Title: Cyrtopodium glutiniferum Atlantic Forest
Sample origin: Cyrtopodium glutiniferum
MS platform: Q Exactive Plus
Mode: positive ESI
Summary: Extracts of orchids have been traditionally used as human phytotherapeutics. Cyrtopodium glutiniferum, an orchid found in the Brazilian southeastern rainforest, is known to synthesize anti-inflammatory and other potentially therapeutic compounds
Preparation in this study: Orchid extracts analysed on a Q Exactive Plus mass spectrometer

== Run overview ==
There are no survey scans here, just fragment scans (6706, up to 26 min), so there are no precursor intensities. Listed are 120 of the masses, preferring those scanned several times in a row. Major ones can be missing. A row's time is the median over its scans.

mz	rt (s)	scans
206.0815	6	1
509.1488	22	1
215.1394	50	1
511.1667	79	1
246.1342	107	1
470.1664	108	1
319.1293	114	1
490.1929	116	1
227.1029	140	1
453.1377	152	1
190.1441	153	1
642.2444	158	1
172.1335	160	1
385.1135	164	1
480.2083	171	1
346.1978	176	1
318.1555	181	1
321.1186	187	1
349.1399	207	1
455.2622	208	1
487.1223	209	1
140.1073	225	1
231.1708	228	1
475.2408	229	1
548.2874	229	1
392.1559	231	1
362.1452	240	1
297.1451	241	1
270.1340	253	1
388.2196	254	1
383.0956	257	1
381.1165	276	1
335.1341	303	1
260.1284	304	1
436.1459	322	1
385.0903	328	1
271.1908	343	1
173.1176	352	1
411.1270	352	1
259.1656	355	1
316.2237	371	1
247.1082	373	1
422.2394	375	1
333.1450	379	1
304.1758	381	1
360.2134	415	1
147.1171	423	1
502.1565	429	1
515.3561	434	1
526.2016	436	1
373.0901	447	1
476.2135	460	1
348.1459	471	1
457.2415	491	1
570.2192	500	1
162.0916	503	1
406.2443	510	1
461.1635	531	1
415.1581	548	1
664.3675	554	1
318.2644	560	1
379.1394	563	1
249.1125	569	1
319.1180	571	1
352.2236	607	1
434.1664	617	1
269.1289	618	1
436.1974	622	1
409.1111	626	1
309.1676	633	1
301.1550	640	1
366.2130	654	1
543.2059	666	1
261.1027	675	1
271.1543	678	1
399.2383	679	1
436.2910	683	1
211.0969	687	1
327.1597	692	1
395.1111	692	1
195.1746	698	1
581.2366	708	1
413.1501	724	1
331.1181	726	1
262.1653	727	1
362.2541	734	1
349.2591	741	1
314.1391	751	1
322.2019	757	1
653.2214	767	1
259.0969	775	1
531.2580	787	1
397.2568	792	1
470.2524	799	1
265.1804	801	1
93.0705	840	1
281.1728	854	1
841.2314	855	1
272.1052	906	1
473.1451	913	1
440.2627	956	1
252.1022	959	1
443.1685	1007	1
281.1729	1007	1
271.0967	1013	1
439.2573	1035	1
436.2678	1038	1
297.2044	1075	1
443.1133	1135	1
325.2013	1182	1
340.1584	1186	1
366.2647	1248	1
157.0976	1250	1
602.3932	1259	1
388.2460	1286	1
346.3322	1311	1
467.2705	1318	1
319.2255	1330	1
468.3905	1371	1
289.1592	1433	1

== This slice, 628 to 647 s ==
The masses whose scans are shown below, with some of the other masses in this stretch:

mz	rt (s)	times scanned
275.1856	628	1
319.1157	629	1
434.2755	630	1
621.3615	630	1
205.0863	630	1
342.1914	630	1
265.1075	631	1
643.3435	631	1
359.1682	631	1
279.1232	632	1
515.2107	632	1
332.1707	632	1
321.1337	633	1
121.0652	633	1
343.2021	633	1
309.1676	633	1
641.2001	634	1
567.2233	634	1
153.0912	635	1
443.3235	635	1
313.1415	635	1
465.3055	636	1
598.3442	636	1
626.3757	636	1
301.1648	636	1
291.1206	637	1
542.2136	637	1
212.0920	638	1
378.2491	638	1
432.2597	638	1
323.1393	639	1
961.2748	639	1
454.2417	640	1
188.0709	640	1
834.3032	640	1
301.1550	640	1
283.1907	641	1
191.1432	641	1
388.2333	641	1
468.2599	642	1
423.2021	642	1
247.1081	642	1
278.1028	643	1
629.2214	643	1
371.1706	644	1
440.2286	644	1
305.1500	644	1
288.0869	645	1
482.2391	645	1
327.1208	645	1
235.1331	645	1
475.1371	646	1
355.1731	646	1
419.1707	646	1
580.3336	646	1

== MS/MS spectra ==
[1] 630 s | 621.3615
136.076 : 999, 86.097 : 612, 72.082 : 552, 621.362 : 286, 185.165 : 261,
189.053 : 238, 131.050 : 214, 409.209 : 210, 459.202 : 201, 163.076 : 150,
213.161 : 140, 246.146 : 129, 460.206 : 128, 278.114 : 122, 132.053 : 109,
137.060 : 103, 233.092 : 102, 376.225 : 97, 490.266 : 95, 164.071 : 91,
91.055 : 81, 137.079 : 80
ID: C30H49N6O8+; most likely C30H48N6O8 as [M+H]+. No structure assigned. Confidence 1.00.
Peak assignments:
  621.362 precursor
  459.202 C23H29N3O7+•
  409.209 C19H29N4O6+
  376.225 C20H30N3O4+
  278.114 C11H14N6O3+•
  246.146 C10H20N3O4+
  233.092 C10H11N5O2+•
  213.161 C11H21N2O2+
  189.053 C7H5N6O+
  185.165 C10H21N2O+
  164.071 C9H10NO2+
  163.076 C10H11O2+
  137.060 C8H9O2+
  136.076 C8H10NO+
  131.050 C9H7O+
  91.055 C7H7+
  86.097 C5H12N+
  72.082 C4H10N+

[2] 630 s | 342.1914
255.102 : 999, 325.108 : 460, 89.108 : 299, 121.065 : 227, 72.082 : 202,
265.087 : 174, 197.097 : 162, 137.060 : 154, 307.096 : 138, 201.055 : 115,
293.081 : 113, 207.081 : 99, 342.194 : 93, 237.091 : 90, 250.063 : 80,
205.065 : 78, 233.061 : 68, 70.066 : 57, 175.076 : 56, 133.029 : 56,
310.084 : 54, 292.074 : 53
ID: Best ion formula, uncertain: C17H28NO6+. This scan alone may not settle the call. Much of the strong signal is not assigned to this ion.

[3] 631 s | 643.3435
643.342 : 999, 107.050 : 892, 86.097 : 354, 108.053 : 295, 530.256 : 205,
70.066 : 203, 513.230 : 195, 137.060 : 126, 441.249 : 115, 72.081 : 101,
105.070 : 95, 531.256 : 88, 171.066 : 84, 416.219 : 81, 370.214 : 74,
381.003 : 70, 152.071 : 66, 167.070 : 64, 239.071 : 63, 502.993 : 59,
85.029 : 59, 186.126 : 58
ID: Elutes with scan 1, and together they fit one molecule, C30H48N6O8, as [M+H]+ there and [M+Na]+ here. From this scan alone: By mass alone: 152.071 C8H10NO2+, 107.050 C7H7O+, 105.070 C8H9+, 86.097 C5H12N+, 85.029 C4H5O2+, 72.081 C4H10N+, 70.066 C4H8N+. Possible markers: 86.097 (leucine or isoleucine immonium), 70.066 (proline immonium). No confident formula. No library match.

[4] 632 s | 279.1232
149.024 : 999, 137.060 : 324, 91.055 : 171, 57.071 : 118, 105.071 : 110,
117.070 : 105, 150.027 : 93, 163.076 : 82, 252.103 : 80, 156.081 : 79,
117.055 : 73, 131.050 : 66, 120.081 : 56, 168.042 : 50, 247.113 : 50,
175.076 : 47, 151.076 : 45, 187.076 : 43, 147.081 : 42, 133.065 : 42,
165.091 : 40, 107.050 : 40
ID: C15H19O5+; most likely C15H18O5 as [M+H]+. No structure assigned. Confidence 0.97.
Peak assignments:
  187.076 C12H11O2+ (C3H8O3 lost)
  175.076 C11H11O2+
  165.091 C10H13O2+
  163.076 C10H11O2+
  151.076 C9H11O2+
  149.024 C8H5O3+
  147.081 C10H11O+
  137.060 C8H9O2+
  133.065 C9H9O+
  131.050 C9H7O+
  117.070 C9H9+
  117.055 C5H9O3+
  105.071 C8H9+
  91.055 C7H7+
  57.071 C4H9+

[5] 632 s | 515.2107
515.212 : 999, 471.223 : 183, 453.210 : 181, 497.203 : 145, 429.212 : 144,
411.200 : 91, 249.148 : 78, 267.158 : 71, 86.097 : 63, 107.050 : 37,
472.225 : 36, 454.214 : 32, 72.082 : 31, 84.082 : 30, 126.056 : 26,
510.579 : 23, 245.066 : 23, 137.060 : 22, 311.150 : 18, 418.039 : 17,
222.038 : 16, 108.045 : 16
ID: Neutral losses: CO2 to 471.223, C3H2O3 to 429.212. By mass alone: 126.056 C6H8NO2+, 108.045 C6H6NO+, 107.050 C7H7O+, 86.097 C5H12N+, 84.082 C5H10N+, 72.082 C4H10N+. Possible markers: 86.097 (leucine or isoleucine immonium), 84.082 (lysine or pipecolate immonium). No confident formula. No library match.

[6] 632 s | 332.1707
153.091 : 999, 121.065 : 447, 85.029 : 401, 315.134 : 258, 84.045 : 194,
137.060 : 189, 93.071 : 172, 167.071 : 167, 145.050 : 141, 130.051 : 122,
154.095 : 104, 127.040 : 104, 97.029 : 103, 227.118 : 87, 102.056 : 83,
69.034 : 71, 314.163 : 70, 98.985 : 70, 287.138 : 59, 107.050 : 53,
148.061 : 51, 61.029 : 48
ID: C15H26NO7+; most likely C15H22O7 as [M+NH4]+. No structure assigned. Confidence 0.99.
Peak assignments:
  167.071 C9H11O3+
  153.091 C9H13O2+
  145.050 C6H9O4+
  137.060 C8H9O2+
  127.040 C6H7O3+
  121.065 C8H9O+
  107.050 C7H7O+
  97.029 C5H5O2+
  93.071 C7H9+
  85.029 C4H5O2+
  69.034 C4H5O+
  61.029 C2H5O2+

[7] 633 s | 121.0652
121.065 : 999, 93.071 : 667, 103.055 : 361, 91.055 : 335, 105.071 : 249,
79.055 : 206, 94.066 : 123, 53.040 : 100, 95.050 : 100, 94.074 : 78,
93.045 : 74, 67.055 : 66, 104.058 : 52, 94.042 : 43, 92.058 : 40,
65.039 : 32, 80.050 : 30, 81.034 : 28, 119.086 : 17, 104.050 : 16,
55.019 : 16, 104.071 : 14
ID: Composition C8H9O+; not identified further. Confidence 1.00. Class: Benzene and substituted derivatives.
Peak assignments:
  121.065 precursor
  103.055 C8H7+ (H2O lost)
  95.050 C6H7O+ (C2H2 lost)
  93.071 C7H9+ (CO lost)
  91.055 C7H7+ (CH2O lost)
  81.034 C5H5O+ (C3H4 lost)
  79.055 C6H7+ (C2H2O lost)
  67.055 C5H7+ (C3H2O lost)
  65.039 C5H5+ (C3H4O lost)
  53.040 C4H5+ (C4H4O lost)

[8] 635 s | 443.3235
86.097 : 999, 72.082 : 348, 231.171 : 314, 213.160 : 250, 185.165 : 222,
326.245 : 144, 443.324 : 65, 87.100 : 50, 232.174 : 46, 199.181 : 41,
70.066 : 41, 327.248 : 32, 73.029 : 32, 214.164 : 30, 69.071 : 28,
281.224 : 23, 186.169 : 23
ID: C22H43N4O5+; most likely C22H42N4O5 as [M+H]+. No structure assigned. Confidence 0.98. Class: Polypeptides.
Candidates for C22H42N4O5 [M+H]+, with the chance of each:
  CC(C)CC(NC(=O)C(NC(=O)C(CC(C)C)NC(=O)C(N)C(C)C)C(C)C)C(=O)O 11%
  not listed 89%
Peak assignments:
  443.324 precursor
  326.245 C17H32N3O3+
  231.171 C11H23N2O3+
  213.160 C11H21N2O2+
  199.181 C11H23N2O+
  185.165 C10H21N2O+
  86.097 C5H12N+
  72.082 C4H10N+
  70.066 C4H8N+

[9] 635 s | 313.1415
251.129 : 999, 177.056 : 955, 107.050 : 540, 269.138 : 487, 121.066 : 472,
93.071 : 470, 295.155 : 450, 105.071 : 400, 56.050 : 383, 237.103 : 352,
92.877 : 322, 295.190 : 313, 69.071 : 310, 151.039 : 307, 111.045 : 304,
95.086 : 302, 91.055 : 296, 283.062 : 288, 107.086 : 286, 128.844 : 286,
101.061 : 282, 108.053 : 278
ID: By mass alone: 121.066 C8H9O+, 107.086 C8H11+, 107.050 C7H7O+, 105.071 C8H9+, 101.061 C5H9O2+, 95.086 C7H11+, 93.071 C7H9+, 91.055 C7H7+, 69.071 C5H9+. Possible markers: 91.055 (benzyl or tropylium). No confident formula. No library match.

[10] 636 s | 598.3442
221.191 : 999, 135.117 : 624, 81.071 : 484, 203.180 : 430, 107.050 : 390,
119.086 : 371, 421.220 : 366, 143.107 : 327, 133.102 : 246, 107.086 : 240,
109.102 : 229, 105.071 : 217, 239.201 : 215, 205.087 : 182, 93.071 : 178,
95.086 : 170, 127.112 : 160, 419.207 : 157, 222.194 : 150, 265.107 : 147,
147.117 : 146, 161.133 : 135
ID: C27H52NO13+; most likely C27H48O13 as [M+NH4]+. No structure assigned. Confidence 0.99.
Peak assignments:
  239.201 C15H27O2+
  221.191 C15H25O+
  205.087 C12H13O3+
  203.180 C15H23+
  161.133 C12H17+
  147.117 C11H15+
  143.107 C8H15O2+
  135.117 C10H15+
  133.102 C10H13+
  127.112 C8H15O+
  119.086 C9H11+
  109.102 C8H13+
  107.086 C8H11+
  107.050 C7H7O+
  105.071 C8H9+
  95.086 C7H11+
  93.071 C7H9+
  81.071 C6H9+

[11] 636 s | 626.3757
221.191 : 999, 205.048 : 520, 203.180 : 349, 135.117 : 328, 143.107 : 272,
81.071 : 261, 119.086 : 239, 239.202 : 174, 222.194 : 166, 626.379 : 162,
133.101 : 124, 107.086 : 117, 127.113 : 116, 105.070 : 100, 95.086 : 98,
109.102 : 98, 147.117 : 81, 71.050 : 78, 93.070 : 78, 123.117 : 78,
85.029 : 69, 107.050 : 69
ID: By mass alone: 143.107 C8H15O2+, 135.117 C10H15+, 127.113 C8H15O+, 123.117 C9H15+, 119.086 C9H11+, 109.102 C8H13+, 107.086 C8H11+, 107.050 C7H7O+, 105.070 C8H9+, 95.086 C7H11+, 93.070 C7H9+, 85.029 C4H5O2+, 81.071 C6H9+, 71.050 C4H7O+. No confident formula. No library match.

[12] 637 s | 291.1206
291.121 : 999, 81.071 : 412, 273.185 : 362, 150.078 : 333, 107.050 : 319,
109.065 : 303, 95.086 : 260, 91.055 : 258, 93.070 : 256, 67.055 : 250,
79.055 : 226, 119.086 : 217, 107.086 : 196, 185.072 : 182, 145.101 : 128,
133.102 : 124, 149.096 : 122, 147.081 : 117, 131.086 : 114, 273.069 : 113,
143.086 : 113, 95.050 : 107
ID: By mass alone: 147.081 C10H11O+, 133.102 C10H13+, 131.086 C10H11+, 119.086 C9H11+, 109.065 C7H9O+, 107.086 C8H11+, 107.050 C7H7O+, 95.086 C7H11+, 95.050 C6H7O+, 93.070 C7H9+, 91.055 C7H7+, 81.071 C6H9+, 79.055 C6H7+, 67.055 C5H7+. Possible markers: 91.055 (benzyl or tropylium). No confident formula. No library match.

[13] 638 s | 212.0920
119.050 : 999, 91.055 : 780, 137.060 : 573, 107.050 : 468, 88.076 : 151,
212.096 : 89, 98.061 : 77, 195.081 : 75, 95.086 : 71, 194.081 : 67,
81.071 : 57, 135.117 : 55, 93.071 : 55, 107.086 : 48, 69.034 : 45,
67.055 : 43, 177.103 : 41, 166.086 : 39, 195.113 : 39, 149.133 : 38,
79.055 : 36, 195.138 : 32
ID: C10H14NO4+; most likely C10H13NO4 as [M+H]+. No structure assigned. Confidence 0.88.
Peak assignments:
  137.060 C8H9O2+ (C2H5NO2 lost)
  119.050 C8H7O+ (C2H7NO3 lost)
  107.086 C8H11+
  107.050 C7H7O+
  98.061 C5H8NO+
  95.086 C7H11+
  93.071 C7H9+
  91.055 C7H7+
  88.076 C4H10NO+
  81.071 C6H9+
  69.034 C4H5O+
  67.055 C5H7+

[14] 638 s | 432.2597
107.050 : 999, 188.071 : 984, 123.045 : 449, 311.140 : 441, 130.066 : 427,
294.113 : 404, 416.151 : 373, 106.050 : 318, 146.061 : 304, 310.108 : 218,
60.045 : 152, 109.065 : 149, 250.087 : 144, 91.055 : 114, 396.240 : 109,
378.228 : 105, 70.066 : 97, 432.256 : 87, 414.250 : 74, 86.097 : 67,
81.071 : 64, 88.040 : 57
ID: C21H38NO8+; most likely C21H37NO8 as [M+H]+. No structure assigned. Confidence 0.96.
Peak assignments:
  414.250 C21H36NO7+ (H2O lost)
  396.240 C21H34NO6+ (2 H2O lost)
  188.071 C11H10NO2+
  146.061 C9H8NO+
  130.066 C9H8N+
  123.045 C7H7O2+
  109.065 C7H9O+
  107.050 C7H7O+
  106.050 C3H8NO3+
  91.055 C7H7+
  88.040 C3H6NO2+
  86.097 C5H12N+
  81.071 C6H9+
  70.066 C4H8N+
  60.045 C2H6NO+

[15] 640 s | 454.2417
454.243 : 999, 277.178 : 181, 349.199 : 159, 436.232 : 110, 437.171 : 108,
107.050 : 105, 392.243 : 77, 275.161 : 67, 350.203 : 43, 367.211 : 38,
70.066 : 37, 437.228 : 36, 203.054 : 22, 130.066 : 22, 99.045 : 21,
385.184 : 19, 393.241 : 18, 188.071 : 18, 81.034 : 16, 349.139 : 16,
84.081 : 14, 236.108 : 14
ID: Comes out with scan 14, and the two masses fit one molecule, C21H37NO8, as [M+H]+ there and [M+Na]+ here. The ion is then C21H37NNaO8+.
Peak assignments:
  454.243 precursor
  436.232 C21H35NNaO7+ (H2O lost)
  392.243 C20H35NNaO5+ (CH2O3 lost)
  385.184 C17H30NaO8+ (C4H7N lost)
  367.211 C18H32NaO6+ (C3H5NO2 lost)
  349.199 C18H30NaO5+
  277.178 C15H26NaO3+
  236.108 C16H14NO+
  203.054 C6H12NaO6+
  188.071 C11H10NO2+
  130.066 C9H8N+
  107.050 C7H7O+
  99.045 C5H7O2+
  84.081 C5H10N+
  81.034 C5H5O+
  70.066 C4H8N+

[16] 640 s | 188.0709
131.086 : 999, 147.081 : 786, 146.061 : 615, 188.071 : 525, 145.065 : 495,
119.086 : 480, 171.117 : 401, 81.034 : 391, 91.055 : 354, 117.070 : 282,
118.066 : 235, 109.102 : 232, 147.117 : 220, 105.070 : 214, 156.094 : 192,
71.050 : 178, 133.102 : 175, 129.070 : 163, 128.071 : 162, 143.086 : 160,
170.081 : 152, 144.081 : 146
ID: Composition C11H10NO2+; not identified further. This scan alone may not settle the call.

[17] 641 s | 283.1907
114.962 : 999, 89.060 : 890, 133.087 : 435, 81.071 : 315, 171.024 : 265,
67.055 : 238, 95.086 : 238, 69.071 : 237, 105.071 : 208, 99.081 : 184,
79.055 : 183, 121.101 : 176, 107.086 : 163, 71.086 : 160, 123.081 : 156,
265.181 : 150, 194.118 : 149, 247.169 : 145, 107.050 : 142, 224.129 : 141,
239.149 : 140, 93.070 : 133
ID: C16H27O4+; most likely C16H26O4 as [M+H]+. No structure assigned. Confidence 0.85.
Peak assignments:
  265.181 C16H25O3+ (H2O lost)
  123.081 C8H11O+
  121.101 C9H13+
  107.086 C8H11+
  107.050 C7H7O+
  105.071 C8H9+
  99.081 C6H11O+
  95.086 C7H11+
  93.070 C7H9+
  81.071 C6H9+
  79.055 C6H7+
  71.086 C5H11+
  69.071 C5H9+
  67.055 C5H7+

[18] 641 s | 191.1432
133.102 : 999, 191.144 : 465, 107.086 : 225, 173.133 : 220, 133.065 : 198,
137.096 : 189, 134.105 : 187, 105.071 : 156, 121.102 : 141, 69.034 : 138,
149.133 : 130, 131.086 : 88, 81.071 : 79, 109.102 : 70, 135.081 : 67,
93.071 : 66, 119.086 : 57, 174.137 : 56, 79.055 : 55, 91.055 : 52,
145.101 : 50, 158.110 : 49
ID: Composition C13H19O+; not identified further. Confidence 1.00.
Peak assignments:
  191.144 precursor
  173.133 C13H17+ (H2O lost)
  149.133 C11H17+ (C2H2O lost)
  145.101 C11H13+ (C2H6O lost)
  137.096 C9H13O+ (C4H6 lost)
  135.081 C9H11O+ (C4H8 lost)
  133.102 C10H13+ (C3H6O lost)
  133.065 C9H9O+ (C4H10 lost)
  131.086 C10H11+ (C3H8O lost)
  121.102 C9H13+ (C4H6O lost)
  119.086 C9H11+ (C4H8O lost)
  109.102 C8H13+ (C5H6O lost)
  107.086 C8H11+ (C5H8O lost)
  105.071 C8H9+ (C5H10O lost)
  93.071 C7H9+ (C6H10O lost)
  91.055 C7H7+
  81.071 C6H9+
  79.055 C6H7+
  69.034 C4H5O+

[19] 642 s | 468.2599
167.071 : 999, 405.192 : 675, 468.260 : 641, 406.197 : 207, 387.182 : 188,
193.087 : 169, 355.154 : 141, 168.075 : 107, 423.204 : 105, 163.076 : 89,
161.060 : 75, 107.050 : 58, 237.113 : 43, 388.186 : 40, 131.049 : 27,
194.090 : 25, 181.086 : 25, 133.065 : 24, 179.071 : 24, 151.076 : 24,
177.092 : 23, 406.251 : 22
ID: C24H38NO8+; most likely C24H34O8 as [M+NH4]+. No structure assigned. Confidence 0.94.
Candidates for C24H34O8 [M+NH4]+, with the chance of each:
  COCC(Cc1cc(OC)c(O)c(OC)c1)C(COC)Cc1cc(OC)c(O)c(OC)c1 (in silico) 15%
  not listed 85%
Peak assignments:
  468.260 precursor
  423.204 C22H31O8+ (C2H7N lost)
  405.192 C22H29O7+
  387.182 C22H27O6+
  237.113 C13H17O4+
  193.087 C11H13O3+
  167.071 C9H11O3+
  163.076 C10H11O2+
  161.060 C10H9O2+
  107.050 C7H7O+

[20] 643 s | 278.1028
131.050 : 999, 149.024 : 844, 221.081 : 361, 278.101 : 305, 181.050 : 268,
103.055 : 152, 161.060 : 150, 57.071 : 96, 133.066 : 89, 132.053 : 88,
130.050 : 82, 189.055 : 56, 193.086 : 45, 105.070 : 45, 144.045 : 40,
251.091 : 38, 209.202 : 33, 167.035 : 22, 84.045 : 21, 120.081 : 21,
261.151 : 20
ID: Composition C14H16NO5+; not identified further. Confidence 0.99.
Peak assignments:
  278.101 precursor
  221.081 C12H13O4+ (C2H3NO lost)
  193.086 C11H13O3+ (C3H3NO2 lost)
  189.055 C11H9O3+ (C3H7NO2 lost)
  181.050 C9H9O4+ (C5H7NO lost)
  161.060 C10H9O2+
  149.024 C8H5O3+
  133.066 C9H9O+
  131.050 C9H7O+
  130.050 C5H8NO3+
  105.070 C8H9+
  103.055 C8H7+
  57.071 C4H9+

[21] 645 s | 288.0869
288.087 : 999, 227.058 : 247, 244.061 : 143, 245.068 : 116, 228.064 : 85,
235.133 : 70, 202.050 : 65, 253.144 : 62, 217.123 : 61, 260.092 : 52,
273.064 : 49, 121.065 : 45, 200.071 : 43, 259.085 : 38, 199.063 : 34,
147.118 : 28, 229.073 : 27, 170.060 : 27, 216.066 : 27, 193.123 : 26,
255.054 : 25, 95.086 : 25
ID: C15H14NO5+; most likely C15H13NO5 as [M+H]+. No structure assigned. Confidence 0.98.
Peak assignments:
  288.087 precursor
  273.064 C14H11NO5+•
  259.085 C14H13NO4+•
  255.054 C14H9NO4+•
  244.061 C13H10NO4+ (C2H4O lost)
  227.058 C13H9NO3+•
  216.066 C12H10NO3+ (C3H4O2 lost)
  202.050 C11H8NO3+ (C4H6O2 lost)
  200.071 C12H10NO2+ (C3H4O3 lost)
  199.063 C12H9NO2+•
  170.060 C11H8NO+
  121.065 C8H9O+

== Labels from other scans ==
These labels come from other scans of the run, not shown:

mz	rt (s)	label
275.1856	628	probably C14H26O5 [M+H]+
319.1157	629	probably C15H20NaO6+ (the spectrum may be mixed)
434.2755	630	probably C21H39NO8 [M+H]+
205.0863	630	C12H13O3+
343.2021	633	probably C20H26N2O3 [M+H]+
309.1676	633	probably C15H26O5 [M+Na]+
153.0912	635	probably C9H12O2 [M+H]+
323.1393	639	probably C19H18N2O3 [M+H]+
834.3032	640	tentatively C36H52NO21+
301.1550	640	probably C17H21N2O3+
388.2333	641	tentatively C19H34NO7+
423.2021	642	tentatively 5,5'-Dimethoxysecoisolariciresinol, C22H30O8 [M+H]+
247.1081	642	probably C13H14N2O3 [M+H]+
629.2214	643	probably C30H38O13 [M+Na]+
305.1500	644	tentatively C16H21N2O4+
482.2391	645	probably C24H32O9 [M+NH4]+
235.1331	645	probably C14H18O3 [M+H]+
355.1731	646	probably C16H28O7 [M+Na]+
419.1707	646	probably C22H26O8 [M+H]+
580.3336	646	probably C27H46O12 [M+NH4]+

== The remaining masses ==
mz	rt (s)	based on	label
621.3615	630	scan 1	probably C30H48N6O8 [M+H]+
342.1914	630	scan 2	tentatively C17H28NO6+ (the spectrum may be mixed)
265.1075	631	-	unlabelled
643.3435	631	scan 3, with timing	probably [M+Na]+ of the molecule that gives 621.3615 (C30H48N6O8)
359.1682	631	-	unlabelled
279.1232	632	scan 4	probably C15H18O5 [M+H]+
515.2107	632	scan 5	unlabelled
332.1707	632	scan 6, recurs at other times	probably C15H22O7 [M+NH4]+ (perhaps background, or a peak's tail)
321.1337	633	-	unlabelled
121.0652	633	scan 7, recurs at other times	C8H9O+ (perhaps background, or a peak's tail)
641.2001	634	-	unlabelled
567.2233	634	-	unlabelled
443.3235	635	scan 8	probably C22H42N4O5 [M+H]+
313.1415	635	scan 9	unlabelled
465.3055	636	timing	probably [M+Na]+ of the molecule that gives 443.3235 (C22H42N4O5)
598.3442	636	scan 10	probably C27H48O13 [M+NH4]+
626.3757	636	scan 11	unlabelled
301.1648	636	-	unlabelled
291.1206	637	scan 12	unlabelled
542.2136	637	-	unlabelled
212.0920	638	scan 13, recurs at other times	probably C10H13NO4 [M+H]+ (perhaps background, or a peak's tail)
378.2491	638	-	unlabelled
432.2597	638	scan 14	probably C21H37NO8 [M+H]+
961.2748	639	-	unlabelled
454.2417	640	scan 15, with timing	probably [M+Na]+ of the molecule that gives 432.2597 (C21H37NO8)
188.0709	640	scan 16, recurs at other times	probably C11H10NO2+ (perhaps background, or a peak's tail)
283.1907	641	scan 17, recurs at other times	probably C16H26O4 [M+H]+ (perhaps background, or a peak's tail)
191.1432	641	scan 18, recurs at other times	C13H19O+ (perhaps background, or a peak's tail)
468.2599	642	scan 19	probably C24H34O8 [M+NH4]+
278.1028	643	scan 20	C14H16NO5+
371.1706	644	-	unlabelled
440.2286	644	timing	probably [M+NH4]+ of the molecule that gives 423.2021 (tentatively 5,5'-Dimethoxysecoisolariciresinol)
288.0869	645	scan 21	probably C15H13NO5 [M+H]+
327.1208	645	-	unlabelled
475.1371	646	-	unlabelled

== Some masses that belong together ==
- At 630 s, 2 masses probably come from one molecule, C30H48N6O8: 621.3615 [M+H]+ and 643.3435 [M+Na]+.
- At 635 s, 2 masses probably come from one molecule, C22H42N4O5: 443.3235 [M+H]+ and 465.3055 [M+Na]+.
- At 638 s, 2 masses probably come from one molecule, C21H37NO8: 432.2597 [M+H]+ and 454.2417 [M+Na]+.
- At 642 s, 2 masses probably come from one molecule, tentatively 5,5'-Dimethoxysecoisolariciresinol (C22H30O8): 423.2021 [M+H]+ and 440.2286 [M+NH4]+.